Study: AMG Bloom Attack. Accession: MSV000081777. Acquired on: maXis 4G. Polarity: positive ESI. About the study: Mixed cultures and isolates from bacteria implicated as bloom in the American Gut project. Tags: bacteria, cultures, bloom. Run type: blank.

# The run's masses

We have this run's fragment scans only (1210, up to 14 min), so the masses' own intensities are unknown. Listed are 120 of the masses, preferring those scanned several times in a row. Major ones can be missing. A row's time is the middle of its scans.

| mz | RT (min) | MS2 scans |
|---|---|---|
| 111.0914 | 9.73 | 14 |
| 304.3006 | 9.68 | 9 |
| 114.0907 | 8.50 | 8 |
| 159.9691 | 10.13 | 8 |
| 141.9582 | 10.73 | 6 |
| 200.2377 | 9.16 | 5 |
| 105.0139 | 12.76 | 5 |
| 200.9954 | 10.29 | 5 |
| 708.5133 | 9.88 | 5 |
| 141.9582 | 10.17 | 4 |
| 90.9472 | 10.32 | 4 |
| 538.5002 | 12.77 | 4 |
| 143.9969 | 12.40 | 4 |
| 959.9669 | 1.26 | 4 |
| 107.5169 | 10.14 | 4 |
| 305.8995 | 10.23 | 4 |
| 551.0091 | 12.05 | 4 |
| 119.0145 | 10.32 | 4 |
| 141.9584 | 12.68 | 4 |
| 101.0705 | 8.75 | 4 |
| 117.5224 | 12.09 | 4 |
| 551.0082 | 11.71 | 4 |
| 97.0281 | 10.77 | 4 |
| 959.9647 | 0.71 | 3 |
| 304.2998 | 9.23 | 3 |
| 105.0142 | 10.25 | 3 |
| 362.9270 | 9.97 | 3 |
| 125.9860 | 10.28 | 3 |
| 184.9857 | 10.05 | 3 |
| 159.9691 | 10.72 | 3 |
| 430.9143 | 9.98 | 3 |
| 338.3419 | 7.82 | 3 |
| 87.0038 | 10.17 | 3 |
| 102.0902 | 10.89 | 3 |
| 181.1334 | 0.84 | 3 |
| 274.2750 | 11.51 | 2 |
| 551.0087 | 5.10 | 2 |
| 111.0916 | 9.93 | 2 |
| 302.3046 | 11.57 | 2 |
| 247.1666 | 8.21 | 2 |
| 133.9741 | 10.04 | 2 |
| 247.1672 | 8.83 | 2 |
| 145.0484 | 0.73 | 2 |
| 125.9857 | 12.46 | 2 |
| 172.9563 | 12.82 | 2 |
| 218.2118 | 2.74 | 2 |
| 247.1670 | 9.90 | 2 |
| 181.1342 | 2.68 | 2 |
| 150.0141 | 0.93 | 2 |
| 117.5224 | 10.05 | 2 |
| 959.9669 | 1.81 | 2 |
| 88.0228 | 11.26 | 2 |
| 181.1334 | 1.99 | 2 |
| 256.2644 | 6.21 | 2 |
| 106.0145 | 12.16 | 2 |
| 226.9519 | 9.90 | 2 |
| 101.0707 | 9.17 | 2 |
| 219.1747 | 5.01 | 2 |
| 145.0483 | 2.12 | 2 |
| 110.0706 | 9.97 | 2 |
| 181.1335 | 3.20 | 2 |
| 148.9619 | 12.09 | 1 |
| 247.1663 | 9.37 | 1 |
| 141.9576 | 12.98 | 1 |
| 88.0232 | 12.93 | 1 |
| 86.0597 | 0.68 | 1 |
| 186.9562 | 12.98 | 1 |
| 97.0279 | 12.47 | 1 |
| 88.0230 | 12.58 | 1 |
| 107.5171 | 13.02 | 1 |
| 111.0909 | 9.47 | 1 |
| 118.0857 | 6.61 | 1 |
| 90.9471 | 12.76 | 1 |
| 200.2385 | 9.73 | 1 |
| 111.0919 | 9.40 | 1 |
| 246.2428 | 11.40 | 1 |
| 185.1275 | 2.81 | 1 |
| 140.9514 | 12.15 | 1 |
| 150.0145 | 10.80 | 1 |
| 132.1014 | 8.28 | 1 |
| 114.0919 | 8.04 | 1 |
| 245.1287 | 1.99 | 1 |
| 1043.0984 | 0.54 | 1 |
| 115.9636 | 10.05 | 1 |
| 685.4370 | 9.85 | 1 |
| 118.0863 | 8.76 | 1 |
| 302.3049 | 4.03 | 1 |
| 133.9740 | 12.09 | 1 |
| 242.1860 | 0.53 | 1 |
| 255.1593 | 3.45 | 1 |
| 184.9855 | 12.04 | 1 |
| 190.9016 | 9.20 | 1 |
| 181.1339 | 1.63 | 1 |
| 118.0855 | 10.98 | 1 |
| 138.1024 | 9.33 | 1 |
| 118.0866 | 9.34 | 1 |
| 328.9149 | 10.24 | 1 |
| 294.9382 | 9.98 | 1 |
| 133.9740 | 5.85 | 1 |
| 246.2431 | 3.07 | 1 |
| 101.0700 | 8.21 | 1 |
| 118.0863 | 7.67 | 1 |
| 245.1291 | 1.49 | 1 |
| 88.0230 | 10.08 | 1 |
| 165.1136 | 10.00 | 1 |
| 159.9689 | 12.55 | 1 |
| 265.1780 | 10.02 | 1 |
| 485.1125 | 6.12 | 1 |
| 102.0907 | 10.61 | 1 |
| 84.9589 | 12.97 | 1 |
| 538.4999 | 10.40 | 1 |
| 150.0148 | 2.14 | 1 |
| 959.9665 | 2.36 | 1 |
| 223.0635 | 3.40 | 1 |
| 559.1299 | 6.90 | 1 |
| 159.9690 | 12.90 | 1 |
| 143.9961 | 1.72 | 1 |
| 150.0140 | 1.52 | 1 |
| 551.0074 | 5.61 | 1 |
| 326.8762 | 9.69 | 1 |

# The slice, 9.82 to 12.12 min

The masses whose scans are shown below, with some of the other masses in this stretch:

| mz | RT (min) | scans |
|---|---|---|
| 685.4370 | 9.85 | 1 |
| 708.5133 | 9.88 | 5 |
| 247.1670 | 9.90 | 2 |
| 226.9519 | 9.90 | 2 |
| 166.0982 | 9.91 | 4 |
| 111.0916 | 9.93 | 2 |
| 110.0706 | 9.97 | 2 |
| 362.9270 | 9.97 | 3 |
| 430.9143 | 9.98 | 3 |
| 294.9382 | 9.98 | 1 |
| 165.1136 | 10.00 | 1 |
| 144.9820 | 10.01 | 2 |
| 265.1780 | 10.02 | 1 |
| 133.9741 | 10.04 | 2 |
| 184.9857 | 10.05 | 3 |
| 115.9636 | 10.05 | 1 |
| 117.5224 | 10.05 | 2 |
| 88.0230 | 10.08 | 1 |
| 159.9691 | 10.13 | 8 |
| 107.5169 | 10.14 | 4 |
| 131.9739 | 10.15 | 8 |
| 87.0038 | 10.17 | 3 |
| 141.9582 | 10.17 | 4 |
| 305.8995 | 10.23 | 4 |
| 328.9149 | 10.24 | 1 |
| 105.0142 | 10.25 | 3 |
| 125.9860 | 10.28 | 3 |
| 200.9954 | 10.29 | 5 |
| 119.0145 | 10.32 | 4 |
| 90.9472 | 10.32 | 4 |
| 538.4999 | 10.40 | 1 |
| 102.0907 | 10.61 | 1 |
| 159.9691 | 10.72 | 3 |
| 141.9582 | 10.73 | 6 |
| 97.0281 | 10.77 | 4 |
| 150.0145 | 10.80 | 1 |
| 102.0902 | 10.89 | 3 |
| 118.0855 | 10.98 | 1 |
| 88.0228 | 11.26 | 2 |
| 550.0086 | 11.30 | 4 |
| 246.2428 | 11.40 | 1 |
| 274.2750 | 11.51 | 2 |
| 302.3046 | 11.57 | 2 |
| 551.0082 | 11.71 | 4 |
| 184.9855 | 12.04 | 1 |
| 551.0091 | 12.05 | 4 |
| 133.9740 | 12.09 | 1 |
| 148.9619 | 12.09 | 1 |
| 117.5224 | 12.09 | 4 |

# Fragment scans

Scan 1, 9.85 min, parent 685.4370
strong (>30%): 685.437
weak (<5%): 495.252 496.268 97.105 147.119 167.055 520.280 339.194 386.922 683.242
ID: Best ion formula, uncertain: C42H63NaO4P+. Another ion of the same compound would help confirm this.

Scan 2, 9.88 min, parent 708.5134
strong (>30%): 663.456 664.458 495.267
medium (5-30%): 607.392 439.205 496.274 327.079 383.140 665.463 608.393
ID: Precursor loses C2H7N to 663.456. Formula candidates: C37H75NO9P+ 0.13. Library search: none.

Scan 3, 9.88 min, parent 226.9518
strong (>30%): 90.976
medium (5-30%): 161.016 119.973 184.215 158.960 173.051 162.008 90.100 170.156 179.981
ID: Reads as salt cluster ion. This scan alone may not settle the call.

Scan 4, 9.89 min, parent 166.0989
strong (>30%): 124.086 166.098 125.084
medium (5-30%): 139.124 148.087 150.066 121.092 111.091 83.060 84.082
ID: C8H12N3O+; most likely C8H11N3O as [M+H]+. No structure assigned.
Candidates for C8H11N3O [M+H]+, with the chance of each:
- N-(2,5-dimethylpyrimidin-4-yl)acetamide, CC(=O)Nc1nc(C)ncc1C (in silico): 0.09
- CC(=O)Nc1cnc(C)nc1C (in silico): 0.04
- CC(=O)Nc1nc(C)cnc1C (in silico): 0.04
- other: 0.83
Peaks:
- 166.098 precursor
- 150.066 C7H8N3O+ loss of CH4
- 148.087 C8H10N3+ loss of H2O
- 124.086 C6H10N3+ loss of C2H2O
- 111.091 C6H11N2+ loss of C2HNO
- 84.082 C5H10N+ loss of C3H2N2O
- 83.060 C4H7N2+ loss of C4H5NO

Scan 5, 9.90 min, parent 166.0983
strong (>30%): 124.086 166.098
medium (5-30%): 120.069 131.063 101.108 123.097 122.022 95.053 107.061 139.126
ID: C8H12N3O+; most likely C8H11N3O as [M+H]+. No structure assigned. This scan alone may not settle the call.
Candidates for C8H11N3O [M+H]+, with the chance of each:
- N-(2,5-dimethylpyrimidin-4-yl)acetamide, CC(=O)Nc1nc(C)ncc1C (in silico): 0.08
- CC(=O)Nc1cnc(C)nc1C (in silico): 0.04
- CC(=O)Nc1nc(C)cnc1C (in silico): 0.03
- other: 0.85
Peaks:
- 166.098 precursor
- 124.086 C6H10N3+ loss of C2H2O
- 107.061 C6H7N2+ loss of C2H5NO

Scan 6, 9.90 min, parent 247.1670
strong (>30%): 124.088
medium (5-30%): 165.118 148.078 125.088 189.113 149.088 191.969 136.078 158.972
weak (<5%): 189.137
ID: The ion is C12H19N6+. This scan alone may not settle the call.
Peaks:
- 189.113 C10H13N4+ loss of C2H6N2
- 124.088 C6H10N3+

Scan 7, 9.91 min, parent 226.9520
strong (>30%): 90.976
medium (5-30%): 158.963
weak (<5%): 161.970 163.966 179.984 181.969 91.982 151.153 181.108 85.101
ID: Reads as salt cluster ion.

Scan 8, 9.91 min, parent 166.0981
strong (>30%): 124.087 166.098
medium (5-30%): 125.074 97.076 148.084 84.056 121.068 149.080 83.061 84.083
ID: C8H12N3O+; most likely C8H11N3O as [M+H]+. No structure assigned. This scan alone may not settle the call.
Candidates for C8H11N3O [M+H]+, with the chance of each:
- N-(2,5-dimethylpyrimidin-4-yl)acetamide, CC(=O)Nc1nc(C)ncc1C (in silico): 0.08
- CC(=O)Nc1cnc(C)nc1C (in silico): 0.04
- CC(=O)Nc1nc(C)cnc1C (in silico): 0.03
- other: 0.85
Peaks:
- 166.098 precursor
- 124.087 C6H10N3+ loss of C2H2O
- 97.076 C5H9N2+ loss of C3H3NO
- 84.056 C3H6N3+ loss of C5H6O
- 83.061 C4H7N2+ loss of C4H5NO

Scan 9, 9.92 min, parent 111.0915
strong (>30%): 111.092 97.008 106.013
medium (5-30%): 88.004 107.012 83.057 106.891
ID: Best ion formula, uncertain: C6H11N2+.

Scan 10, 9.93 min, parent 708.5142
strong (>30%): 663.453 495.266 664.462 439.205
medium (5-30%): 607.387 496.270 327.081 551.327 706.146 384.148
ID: Precursor loses C2H7N to 663.453. Formula candidates: C37H75NO9P+ 0.14. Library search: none.

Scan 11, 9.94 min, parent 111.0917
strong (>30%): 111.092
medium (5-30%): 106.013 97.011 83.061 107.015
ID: Best ion formula, uncertain: C6H11N2+.

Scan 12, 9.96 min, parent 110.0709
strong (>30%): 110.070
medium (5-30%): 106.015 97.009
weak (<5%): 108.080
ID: The ion is C5H8N3+. This scan alone may not settle the call.

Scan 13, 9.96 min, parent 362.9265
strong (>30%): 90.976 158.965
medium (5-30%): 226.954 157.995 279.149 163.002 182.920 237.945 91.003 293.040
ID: Reads as salt cluster ion.

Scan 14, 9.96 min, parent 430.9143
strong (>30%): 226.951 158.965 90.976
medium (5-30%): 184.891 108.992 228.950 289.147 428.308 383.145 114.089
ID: Reads as salt cluster ion.

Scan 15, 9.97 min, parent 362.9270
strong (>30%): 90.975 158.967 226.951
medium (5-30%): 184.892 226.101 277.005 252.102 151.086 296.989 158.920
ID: Reads as salt cluster ion.

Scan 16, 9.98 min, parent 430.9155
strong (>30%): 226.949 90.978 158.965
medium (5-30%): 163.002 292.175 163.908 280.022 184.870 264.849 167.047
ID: Reads as salt cluster ion.

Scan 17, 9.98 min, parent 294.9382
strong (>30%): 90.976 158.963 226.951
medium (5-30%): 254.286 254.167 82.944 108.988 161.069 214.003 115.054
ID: Reads as salt cluster ion.

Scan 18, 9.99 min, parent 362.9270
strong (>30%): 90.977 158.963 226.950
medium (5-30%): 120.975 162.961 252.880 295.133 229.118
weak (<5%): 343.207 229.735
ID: Reads as salt cluster ion.

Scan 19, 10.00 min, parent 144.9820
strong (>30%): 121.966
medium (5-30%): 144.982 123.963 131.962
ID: Reads as inorganic or metal-containing ion.

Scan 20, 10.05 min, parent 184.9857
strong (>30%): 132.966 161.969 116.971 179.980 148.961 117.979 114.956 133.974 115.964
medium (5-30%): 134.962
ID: Reads as inorganic or metal-containing ion.

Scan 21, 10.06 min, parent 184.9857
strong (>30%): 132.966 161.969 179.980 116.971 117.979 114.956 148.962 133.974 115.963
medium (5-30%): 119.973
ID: Reads as inorganic or metal-containing ion.

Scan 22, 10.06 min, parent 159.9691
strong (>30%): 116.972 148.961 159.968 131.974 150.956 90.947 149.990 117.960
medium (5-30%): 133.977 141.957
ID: Reads as inorganic or metal-containing ion. This scan alone may not settle the call.

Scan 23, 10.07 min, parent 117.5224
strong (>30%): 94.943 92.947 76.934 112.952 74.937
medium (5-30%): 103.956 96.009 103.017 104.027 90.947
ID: Formula: undetermined. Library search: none.

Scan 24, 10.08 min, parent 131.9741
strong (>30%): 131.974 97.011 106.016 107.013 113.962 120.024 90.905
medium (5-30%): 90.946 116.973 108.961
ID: Reads as iron adduct ion (FeC2H6NO2+). This scan alone may not settle the call.

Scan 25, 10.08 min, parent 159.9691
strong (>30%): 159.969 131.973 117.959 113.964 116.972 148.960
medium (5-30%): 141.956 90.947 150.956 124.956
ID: Reads as inorganic or metal-containing ion. This scan alone may not settle the call.

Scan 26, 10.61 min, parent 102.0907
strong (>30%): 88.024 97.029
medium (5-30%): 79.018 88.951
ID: Best ion formula, uncertain: C5H12NO+. This scan alone may not settle the call. Much of the strong signal is not assigned to this ion.

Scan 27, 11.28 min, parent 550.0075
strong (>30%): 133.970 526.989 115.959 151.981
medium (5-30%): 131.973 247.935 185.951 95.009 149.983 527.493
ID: Reads as inorganic or metal-containing ion. This scan alone may not settle the call.

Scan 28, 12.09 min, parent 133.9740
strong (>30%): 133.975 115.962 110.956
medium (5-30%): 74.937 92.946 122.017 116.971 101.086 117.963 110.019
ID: Reads as inorganic or metal-containing ion. This scan alone may not settle the call.

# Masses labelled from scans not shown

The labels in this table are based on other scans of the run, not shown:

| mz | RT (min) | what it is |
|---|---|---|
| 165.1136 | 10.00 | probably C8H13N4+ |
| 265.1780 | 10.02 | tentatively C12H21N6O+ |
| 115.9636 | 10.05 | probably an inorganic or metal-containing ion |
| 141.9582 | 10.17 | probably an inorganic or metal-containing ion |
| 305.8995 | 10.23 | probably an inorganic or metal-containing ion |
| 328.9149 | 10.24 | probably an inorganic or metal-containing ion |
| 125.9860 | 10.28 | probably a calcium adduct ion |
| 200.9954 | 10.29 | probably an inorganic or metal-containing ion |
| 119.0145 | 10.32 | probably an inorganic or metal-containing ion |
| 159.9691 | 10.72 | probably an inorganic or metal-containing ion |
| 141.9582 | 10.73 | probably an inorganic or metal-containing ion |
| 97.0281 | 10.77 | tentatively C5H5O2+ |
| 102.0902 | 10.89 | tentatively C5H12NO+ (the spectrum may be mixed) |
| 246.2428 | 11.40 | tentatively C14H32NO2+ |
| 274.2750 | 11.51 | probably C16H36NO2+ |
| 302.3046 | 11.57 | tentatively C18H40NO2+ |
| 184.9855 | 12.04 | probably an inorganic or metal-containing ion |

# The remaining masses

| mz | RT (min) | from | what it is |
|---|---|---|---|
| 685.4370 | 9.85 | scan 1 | tentatively C42H63NaO4P+ |
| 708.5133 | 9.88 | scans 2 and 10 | not assigned |
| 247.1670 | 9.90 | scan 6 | probably C12H19N6+ |
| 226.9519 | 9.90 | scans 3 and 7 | probably a salt cluster ion |
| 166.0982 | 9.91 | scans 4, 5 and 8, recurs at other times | probably C8H11N3O [M+H]+ (perhaps background, or a peak's tail) |
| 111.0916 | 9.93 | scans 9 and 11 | tentatively C6H11N2+ |
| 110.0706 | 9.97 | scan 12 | probably C5H8N3+ |
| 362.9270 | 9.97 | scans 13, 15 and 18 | probably a salt cluster ion |
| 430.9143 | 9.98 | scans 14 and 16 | probably a salt cluster ion |
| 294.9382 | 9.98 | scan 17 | probably a salt cluster ion |
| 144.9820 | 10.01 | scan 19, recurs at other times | probably an inorganic or metal-containing ion (perhaps background, or a peak's tail) |
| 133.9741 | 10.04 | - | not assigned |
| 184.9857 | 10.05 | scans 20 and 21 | probably an inorganic or metal-containing ion |
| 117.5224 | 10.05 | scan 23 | not assigned |
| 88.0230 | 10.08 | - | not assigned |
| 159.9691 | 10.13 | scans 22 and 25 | probably an inorganic or metal-containing ion |
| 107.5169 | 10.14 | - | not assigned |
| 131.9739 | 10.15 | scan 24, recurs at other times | probably an iron adduct ion (perhaps background, or a peak's tail) |
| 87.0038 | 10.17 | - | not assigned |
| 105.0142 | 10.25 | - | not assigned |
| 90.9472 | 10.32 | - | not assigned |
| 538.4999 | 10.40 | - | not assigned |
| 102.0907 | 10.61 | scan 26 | tentatively C5H12NO+ (the spectrum may be mixed) |
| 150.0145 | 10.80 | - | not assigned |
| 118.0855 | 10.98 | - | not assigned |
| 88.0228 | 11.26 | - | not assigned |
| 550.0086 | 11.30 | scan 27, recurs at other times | probably an inorganic or metal-containing ion (perhaps background, or a peak's tail) |
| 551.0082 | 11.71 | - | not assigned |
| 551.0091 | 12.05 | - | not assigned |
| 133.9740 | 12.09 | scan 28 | probably an inorganic or metal-containing ion |
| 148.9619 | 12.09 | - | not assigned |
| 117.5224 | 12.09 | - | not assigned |